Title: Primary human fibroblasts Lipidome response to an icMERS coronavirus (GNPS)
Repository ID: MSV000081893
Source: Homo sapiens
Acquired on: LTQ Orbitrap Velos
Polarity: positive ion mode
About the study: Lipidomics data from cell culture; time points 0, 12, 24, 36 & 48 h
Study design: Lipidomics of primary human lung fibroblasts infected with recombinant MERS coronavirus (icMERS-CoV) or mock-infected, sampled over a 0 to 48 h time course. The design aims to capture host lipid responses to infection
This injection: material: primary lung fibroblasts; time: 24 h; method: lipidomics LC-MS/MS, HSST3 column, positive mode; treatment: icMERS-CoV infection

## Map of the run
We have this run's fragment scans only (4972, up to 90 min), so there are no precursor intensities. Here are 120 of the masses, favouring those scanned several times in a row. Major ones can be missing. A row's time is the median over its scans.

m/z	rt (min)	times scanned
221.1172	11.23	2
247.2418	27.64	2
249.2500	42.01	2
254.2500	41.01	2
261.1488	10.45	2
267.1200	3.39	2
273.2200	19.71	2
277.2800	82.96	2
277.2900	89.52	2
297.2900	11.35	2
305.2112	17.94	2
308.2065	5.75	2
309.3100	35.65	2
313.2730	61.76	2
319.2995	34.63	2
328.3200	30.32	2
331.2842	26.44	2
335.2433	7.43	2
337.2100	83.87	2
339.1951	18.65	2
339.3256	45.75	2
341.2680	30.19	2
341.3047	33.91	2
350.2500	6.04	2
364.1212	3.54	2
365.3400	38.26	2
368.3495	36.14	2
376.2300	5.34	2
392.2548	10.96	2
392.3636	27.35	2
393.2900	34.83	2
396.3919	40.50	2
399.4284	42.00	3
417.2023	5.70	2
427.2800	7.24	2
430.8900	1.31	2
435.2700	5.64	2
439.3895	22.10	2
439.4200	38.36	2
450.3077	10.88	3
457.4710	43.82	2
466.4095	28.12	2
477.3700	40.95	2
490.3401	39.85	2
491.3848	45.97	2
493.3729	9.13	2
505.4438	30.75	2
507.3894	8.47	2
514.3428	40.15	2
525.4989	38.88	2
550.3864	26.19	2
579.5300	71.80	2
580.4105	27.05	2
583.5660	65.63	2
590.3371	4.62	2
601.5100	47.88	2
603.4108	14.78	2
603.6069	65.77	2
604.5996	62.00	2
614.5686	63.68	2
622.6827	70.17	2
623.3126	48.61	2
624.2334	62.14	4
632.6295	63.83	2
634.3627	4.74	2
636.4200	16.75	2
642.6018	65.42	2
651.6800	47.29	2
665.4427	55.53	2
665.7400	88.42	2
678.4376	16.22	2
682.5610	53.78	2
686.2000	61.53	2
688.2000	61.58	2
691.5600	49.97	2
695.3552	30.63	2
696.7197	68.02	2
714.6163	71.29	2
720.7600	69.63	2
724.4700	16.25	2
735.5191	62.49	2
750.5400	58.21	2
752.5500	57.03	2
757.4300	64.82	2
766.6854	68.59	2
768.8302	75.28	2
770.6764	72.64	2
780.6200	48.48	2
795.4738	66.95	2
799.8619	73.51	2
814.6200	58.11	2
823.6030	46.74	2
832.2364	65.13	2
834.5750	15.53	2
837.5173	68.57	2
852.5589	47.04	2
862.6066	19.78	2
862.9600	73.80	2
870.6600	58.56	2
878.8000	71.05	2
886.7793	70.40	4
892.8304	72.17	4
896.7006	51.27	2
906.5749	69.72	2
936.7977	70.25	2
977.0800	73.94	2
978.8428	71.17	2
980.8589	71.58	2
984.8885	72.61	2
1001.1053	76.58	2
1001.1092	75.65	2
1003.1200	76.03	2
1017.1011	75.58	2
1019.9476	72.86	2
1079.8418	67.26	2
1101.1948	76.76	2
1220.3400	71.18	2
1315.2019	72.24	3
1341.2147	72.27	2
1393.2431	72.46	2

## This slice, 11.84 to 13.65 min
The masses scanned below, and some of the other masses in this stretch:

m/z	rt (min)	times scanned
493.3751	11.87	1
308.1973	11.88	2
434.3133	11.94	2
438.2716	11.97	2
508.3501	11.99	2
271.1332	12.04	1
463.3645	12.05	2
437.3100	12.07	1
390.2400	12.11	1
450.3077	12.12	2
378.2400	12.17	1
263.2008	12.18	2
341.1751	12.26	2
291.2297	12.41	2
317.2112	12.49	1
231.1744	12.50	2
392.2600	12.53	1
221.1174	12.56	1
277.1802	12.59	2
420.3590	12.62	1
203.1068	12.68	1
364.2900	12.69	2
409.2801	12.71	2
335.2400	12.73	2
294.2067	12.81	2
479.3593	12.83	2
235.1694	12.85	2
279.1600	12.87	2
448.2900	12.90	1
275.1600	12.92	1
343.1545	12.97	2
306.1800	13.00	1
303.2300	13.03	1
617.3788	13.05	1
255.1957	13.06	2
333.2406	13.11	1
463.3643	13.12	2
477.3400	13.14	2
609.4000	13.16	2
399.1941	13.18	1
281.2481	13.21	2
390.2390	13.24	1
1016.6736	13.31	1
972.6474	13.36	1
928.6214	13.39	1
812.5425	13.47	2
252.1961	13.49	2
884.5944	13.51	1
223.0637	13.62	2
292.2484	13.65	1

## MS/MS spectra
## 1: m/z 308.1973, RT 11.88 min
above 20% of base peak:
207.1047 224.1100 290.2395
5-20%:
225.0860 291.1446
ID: C16H26N3O3+; most likely C16H25N3O3 as [M+H]+. No structure assigned. A better scan would help confirm this. (p = 0.71)

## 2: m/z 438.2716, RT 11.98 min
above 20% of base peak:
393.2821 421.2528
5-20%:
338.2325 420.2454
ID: Ranked ion formulas (unconfirmed): C24H41NO4P+ 0.11.

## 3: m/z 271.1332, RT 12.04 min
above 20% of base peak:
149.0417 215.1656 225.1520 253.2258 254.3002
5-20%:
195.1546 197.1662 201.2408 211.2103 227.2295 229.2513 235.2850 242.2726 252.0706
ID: Ion formula C17H19O3+; adduct and structure open. A better scan would help confirm this.

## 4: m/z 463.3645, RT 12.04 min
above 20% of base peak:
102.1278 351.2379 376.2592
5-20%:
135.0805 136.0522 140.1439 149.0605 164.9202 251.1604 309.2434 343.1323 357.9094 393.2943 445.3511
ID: Ranked ion formulas (unconfirmed): C26H47N4O3+ 0.21. Fragments with one fitting formula: 140.1439 C9H18N+, 102.1278 C6H16N+.

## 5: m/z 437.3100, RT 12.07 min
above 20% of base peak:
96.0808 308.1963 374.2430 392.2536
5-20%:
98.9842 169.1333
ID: Best ion formula, uncertain: C23H41N4O4+. (p = 0.54).
Annotated peaks:
- 392.2536 C21H34N3O4+ (loss of C2H7N)
- 374.2430 C21H32N3O3+
- 308.1963 C16H26N3O3+
- 169.1333 C9H17N2O+
- 96.0808 C6H10N+

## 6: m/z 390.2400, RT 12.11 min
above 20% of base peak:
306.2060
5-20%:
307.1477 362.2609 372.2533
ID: Best ion formula, uncertain: C21H32N3O4+. A better scan would help confirm this. (p = 0.74).
Annotated peaks:
- 306.2060 C18H28NO3+ (loss of C3H4N2O)

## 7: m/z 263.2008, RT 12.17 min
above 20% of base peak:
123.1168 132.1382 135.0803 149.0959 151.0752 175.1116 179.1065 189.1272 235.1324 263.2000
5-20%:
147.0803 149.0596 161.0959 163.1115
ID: Best ion formula, uncertain: C17H27O2+. (p = 0.89).
Annotated peaks:
- 263.2000 C17H27O2+ precursor
- 189.1272 C13H17O+ (loss of C4H10O)
- 179.1065 C11H15O2+ (loss of C6H12)
- 175.1116 C12H15O+ (loss of C5H12O)
- 163.1115 C11H15O+
- 161.0959 C11H13O+
- 151.0752 C9H11O2+
- 149.0959 C10H13O+
- 149.0596 C9H9O2+
- 147.0803 C10H11O+
- 135.0803 C9H11O+
- 123.1168 C9H15+

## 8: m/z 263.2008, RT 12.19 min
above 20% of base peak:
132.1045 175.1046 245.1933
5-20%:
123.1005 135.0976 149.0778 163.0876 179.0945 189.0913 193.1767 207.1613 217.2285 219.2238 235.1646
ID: Best ion formula, uncertain: C17H27O2+. A better scan would help confirm this. Much of the strong signal is not assigned to this ion.

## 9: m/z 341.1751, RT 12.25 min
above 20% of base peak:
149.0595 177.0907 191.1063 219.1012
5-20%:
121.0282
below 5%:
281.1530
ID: Tentatively 1,5-bis(4-ethoxyphenyl)pentane-1,5-dione, CCOc1ccc(C(=O)CCCC(=O)c2ccc(OCC)cc2)cc1 or a related isomer (C21H24O4, [M+H]+). (p = 0.51).
Candidates for C21H24O4 [M+H]+, with the chance of each:
- 1,5-bis(4-ethoxyphenyl)pentane-1,5-dione, CCOc1ccc(C(=O)CCCC(=O)c2ccc(OCC)cc2)cc1, p=0.32
- 1,5-bis(4-hydroxy-3,5-dimethylphenyl)pentane-1,5-dione, Cc1cc(C(=O)CCCC(=O)c2cc(C)c(O)c(C)c2)cc(C)c1O, p=0.06
- none of these, p=0.62
Annotated peaks:
- 281.1530 C19H21O2+ (loss of C2H4O2)
- 219.1012 C13H15O3+
- 191.1063 C12H15O2+
- 177.0907 C11H13O2+
- 149.0595 C9H9O2+
- 121.0282 C7H5O2+

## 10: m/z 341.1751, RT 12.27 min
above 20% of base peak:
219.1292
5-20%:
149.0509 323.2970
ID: Ion formula C21H25O4+; adduct and structure open. A better scan would help confirm this. Much of the strong signal is not assigned to this ion.

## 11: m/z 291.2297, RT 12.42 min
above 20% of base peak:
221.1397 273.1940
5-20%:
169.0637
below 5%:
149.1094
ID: Best ion formula, uncertain: C17H32NaO2+. This ion alone may not settle the call. Much of the strong signal is not assigned to this ion.

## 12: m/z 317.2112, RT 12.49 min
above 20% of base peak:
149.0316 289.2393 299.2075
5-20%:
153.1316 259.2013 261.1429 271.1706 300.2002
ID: Ion formula C20H29O3+; adduct and structure open. A better scan would help confirm this. Much of the strong signal is not assigned to this ion.

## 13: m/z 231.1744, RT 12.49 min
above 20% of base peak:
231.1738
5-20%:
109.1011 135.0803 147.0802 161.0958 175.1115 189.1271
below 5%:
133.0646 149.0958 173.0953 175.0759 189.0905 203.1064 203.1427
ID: Ion formula C16H23O+; adduct and structure open. (p = 0.99).
Annotated peaks:
- 231.1738 C16H23O+ precursor
- 203.1427 C14H19O+ (loss of C2H4)
- 189.1271 C13H17O+ (loss of C3H6)
- 175.1115 C12H15O+ (loss of C4H8)
- 173.0953 C12H13O+ (loss of C4H10)
- 161.0958 C11H13O+ (loss of C5H10)
- 149.0958 C10H13O+ (loss of C6H10)
- 147.0802 C10H11O+ (loss of C6H12)
- 135.0803 C9H11O+ (loss of C7H12)
- 133.0646 C9H9O+ (loss of C7H14)
- 109.1011 C8H13+

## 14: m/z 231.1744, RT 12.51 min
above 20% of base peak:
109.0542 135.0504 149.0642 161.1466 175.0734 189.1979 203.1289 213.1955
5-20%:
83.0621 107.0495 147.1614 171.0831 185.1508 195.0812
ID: Ion formula C16H23O+; adduct and structure open. A better scan would help confirm this. Much of the strong signal is not assigned to this ion.

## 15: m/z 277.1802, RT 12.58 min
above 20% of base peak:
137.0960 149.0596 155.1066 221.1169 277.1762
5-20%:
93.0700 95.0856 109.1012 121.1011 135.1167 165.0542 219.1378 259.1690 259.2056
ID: Ranked ion formulas (unconfirmed): C17H25O3+ 0.81. Assuming C17H25O3+: fragments: 259.1690 C17H23O2+, 221.1169 C13H17O3+, 219.1378 C14H19O2+, 165.0542 C9H9O3+, 155.1066 C9H15O2+, 149.0596 C9H9O2+, 137.0960 C9H13O+, 135.1167 C10H15+, 121.1011 C9H13+, 109.1012 C8H13+, 95.0856 C7H11+, 93.0700 C7H9+. Precursor loses H2O to 259.1690, C4H8 to 221.1169.

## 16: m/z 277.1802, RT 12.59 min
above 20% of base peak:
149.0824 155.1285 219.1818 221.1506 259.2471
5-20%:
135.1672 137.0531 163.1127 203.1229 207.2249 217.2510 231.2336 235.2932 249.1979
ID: Ion formula C17H25O3+; adduct and structure open. A better scan would help confirm this. Much of the strong signal is not assigned to this ion.

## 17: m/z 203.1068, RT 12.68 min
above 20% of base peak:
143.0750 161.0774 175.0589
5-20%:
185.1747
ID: Ion formula C13H15O2+; adduct and structure open. A better scan would help confirm this. Much of the strong signal is not assigned to this ion.

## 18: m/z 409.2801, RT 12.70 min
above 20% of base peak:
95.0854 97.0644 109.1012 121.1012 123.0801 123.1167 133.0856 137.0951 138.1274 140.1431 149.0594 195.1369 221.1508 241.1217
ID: Fragments with one fitting formula: 140.1431 C9H18N+, 121.1012 C9H13+, 109.1012 C8H13+.

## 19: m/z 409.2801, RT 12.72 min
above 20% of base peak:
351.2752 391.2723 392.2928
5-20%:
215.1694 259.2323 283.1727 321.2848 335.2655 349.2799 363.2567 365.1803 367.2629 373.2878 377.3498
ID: Best ion formula, uncertain: C21H37N4O4+. This ion alone may not settle the call. (p = 0.79).
Annotated peaks:
- 391.2723 C21H35N4O3+ (loss of H2O)
- 351.2752 C19H35N4O2+ (loss of C2H2O2)

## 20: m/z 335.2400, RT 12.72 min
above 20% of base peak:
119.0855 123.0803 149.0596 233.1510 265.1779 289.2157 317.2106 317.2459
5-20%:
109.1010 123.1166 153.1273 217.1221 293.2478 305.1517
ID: Unknown.

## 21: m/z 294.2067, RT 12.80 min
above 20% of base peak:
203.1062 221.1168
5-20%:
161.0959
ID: Ion formula C17H28NO3+; adduct and structure open. (p = 1.00).
Annotated peaks:
- 221.1168 C13H17O3+ (loss of C4H11N)
- 161.0959 C11H13O+

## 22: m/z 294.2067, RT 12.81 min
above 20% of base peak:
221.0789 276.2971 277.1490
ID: Ion formula C17H28NO3+; adduct and structure open. A better scan would help confirm this. Much of the strong signal is not assigned to this ion.

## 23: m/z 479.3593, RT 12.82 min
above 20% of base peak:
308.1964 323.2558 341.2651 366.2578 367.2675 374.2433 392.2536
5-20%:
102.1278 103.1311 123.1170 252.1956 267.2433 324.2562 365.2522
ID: Fragments with one fitting formula: 123.1170 C9H15+, 102.1278 C6H16N+.

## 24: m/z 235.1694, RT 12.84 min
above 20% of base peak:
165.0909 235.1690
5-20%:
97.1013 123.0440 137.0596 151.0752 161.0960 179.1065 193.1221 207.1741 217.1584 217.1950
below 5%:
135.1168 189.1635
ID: C15H23O2+; most likely C15H22O2 as [M+H]+. No structure assigned. (p = 0.93).
Annotated peaks:
- 235.1690 C15H23O2+ precursor
- 217.1584 C15H21O+ (loss of H2O)
- 207.1741 C14H23O+ (loss of CO)
- 193.1221 C12H17O2+ (loss of C3H6)
- 189.1635 C14H21+ (loss of CH2O2)
- 179.1065 C11H15O2+ (loss of C4H8)
- 165.0909 C10H13O2+ (loss of C5H10)
- 161.0960 C11H13O+ (loss of C4H10O)
- 151.0752 C9H11O2+ (loss of C6H12)
- 137.0596 C8H9O2+ (loss of C7H14)
- 135.1168 C10H15+
- 123.0440 C7H7O2+
- 97.1013 C7H13+

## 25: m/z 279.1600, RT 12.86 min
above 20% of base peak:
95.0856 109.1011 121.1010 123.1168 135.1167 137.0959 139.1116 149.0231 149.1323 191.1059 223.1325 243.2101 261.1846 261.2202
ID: C16H23O4+; most likely C16H22O4 as [M+H]+. No structure assigned. (p = 0.97).
Candidates for C16H22O4 [M+H]+, with the chance of each:
- Dibutyl phthalate, CCCCOC(=O)c1ccccc1C(=O)OCCCC, p=0.19
- Diisobutyl phthalate, CC(C)COC(=O)c1ccccc1C(=O)OCC(C)C, p=0.12
- none of these, p=0.69
Annotated peaks:
- 223.1325 C13H19O3+ (loss of C3H4O)
- 191.1059 C12H15O2+ (loss of C4H8O2)
- 149.1323 C11H17+
- 149.0231 C8H5O3+
- 139.1116 C9H15O+
- 137.0959 C9H13O+
- 135.1167 C10H15+
- 123.1168 C9H15+
- 121.1010 C9H13+
- 109.1011 C8H13+
- 95.0856 C7H11+

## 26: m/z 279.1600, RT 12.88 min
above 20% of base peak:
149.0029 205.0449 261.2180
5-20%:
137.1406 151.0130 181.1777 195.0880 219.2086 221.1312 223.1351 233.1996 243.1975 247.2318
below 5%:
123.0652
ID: Ion formula C16H23O4+; adduct and structure open. A better scan would help confirm this. Much of the strong signal is not assigned to this ion.

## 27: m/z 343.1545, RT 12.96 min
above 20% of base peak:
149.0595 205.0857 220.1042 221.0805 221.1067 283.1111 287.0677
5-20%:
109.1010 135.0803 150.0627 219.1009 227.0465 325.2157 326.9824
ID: Probably not a sample metabolite as such: calcium adduct ion, CaC14H27N2O5+. (p = 0.51)

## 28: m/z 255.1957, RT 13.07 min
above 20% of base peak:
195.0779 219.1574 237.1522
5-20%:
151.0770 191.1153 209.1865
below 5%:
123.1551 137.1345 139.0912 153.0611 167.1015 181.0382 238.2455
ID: Ion formula C15H27O3+; adduct and structure open. A better scan would help confirm this. Much of the strong signal is not assigned to this ion.

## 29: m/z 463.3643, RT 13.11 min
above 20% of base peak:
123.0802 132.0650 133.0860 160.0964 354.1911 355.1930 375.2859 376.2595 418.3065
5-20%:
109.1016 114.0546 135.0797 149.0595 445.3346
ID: Precursor loses C2H7N to 418.3065. Fragments with one fitting formula: 132.0650 C5H10NO3+, 109.1016 C8H13+.

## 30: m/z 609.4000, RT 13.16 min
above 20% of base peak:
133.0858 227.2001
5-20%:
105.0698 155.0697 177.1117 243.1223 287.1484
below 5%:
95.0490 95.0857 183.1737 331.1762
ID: Ranked ion formulas (unconfirmed): C34H57O9+ 0.11.

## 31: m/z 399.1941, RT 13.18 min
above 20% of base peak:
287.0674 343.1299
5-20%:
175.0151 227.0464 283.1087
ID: Ranked ion formulas (unconfirmed): C19H31N2O5S+ 0.11. Precursor loses C4H8 to 343.1299.

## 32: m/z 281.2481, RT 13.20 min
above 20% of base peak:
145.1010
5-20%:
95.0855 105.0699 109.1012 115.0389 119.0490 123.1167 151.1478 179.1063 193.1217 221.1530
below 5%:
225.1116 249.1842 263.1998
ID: C18H33O2+; most likely C18H32O2 as [M+H]+. No structure assigned. (p = 0.73).
Annotated peaks:
- 151.1478 C11H19+
- 145.1010 C11H13+
- 123.1167 C9H15+
- 109.1012 C8H13+
- 105.0699 C8H9+
- 95.0855 C7H11+

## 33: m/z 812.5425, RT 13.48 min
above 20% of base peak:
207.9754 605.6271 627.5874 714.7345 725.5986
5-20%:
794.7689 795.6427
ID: Best ion formula, uncertain: C44H79NO10P+.

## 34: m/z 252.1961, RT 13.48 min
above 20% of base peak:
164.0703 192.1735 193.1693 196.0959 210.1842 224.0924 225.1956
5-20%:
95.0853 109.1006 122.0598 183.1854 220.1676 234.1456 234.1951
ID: Precursor loses C2H2O to 210.1842.

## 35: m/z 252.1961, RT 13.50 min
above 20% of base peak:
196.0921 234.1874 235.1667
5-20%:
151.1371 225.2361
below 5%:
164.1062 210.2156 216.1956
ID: Best ion formula, uncertain: C15H26NO2+. This ion alone may not settle the call. (p = 0.60).
Annotated peaks:
- 235.1667 C15H23O2+ (loss of NH3)
- 234.1874 C15H24NO+ (loss of H2O)
- 164.1062 C10H14NO+ (loss of C5H12O)

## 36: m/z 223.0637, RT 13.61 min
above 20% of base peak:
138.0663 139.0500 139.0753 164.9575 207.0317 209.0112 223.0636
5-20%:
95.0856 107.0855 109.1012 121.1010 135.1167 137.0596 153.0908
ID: Fragments with one fitting formula: 95.0856 C7H11+.

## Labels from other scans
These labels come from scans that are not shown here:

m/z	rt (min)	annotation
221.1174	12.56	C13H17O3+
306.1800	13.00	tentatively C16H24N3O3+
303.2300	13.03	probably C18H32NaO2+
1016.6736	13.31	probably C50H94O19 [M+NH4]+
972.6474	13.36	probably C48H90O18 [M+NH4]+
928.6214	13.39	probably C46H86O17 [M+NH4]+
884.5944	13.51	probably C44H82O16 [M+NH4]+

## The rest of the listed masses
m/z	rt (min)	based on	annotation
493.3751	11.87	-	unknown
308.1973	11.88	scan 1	probably C16H25N3O3 [M+H]+
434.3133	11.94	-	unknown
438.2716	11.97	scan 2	unknown
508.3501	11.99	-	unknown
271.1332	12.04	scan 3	probably C17H19O3+
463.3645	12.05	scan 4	unknown
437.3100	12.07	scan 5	tentatively C23H41N4O4+
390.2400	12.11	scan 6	tentatively C21H32N3O4+
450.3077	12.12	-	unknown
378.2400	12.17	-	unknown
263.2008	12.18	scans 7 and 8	tentatively C17H27O2+
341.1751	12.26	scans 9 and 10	tentatively 1,5-bis(4-ethoxyphenyl)pentane-1,5-dione or an isomer, C21H24O4 [M+H]+
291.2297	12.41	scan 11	tentatively C17H32NaO2+ (the spectrum may be mixed)
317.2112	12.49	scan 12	probably C20H29O3+ (the spectrum may be mixed)
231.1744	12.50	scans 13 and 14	C16H23O+
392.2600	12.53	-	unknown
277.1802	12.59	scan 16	probably C17H25O3+ (the spectrum may be mixed)
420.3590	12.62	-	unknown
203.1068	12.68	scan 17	probably C13H15O2+ (the spectrum may be mixed)
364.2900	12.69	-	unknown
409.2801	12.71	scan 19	tentatively C21H37N4O4+
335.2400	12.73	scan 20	unknown
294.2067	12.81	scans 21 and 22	C17H28NO3+
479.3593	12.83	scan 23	unknown
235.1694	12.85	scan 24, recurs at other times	probably C15H22O2 [M+H]+ (perhaps background, or a peak's tail)
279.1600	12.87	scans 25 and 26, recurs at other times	probably C16H22O4 [M+H]+ (perhaps background, or a peak's tail)
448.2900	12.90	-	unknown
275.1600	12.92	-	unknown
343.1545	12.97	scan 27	probably a calcium adduct ion
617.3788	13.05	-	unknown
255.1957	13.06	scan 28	probably C15H27O3+ (the spectrum may be mixed)
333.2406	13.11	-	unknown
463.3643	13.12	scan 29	unknown
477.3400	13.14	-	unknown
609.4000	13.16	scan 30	unknown
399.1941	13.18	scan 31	unknown
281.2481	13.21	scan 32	probably C18H32O2 [M+H]+
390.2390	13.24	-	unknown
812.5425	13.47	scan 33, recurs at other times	tentatively C44H79NO10P+ (perhaps background, or a peak's tail)
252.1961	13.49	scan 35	tentatively C15H26NO2+
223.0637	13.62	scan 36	unknown
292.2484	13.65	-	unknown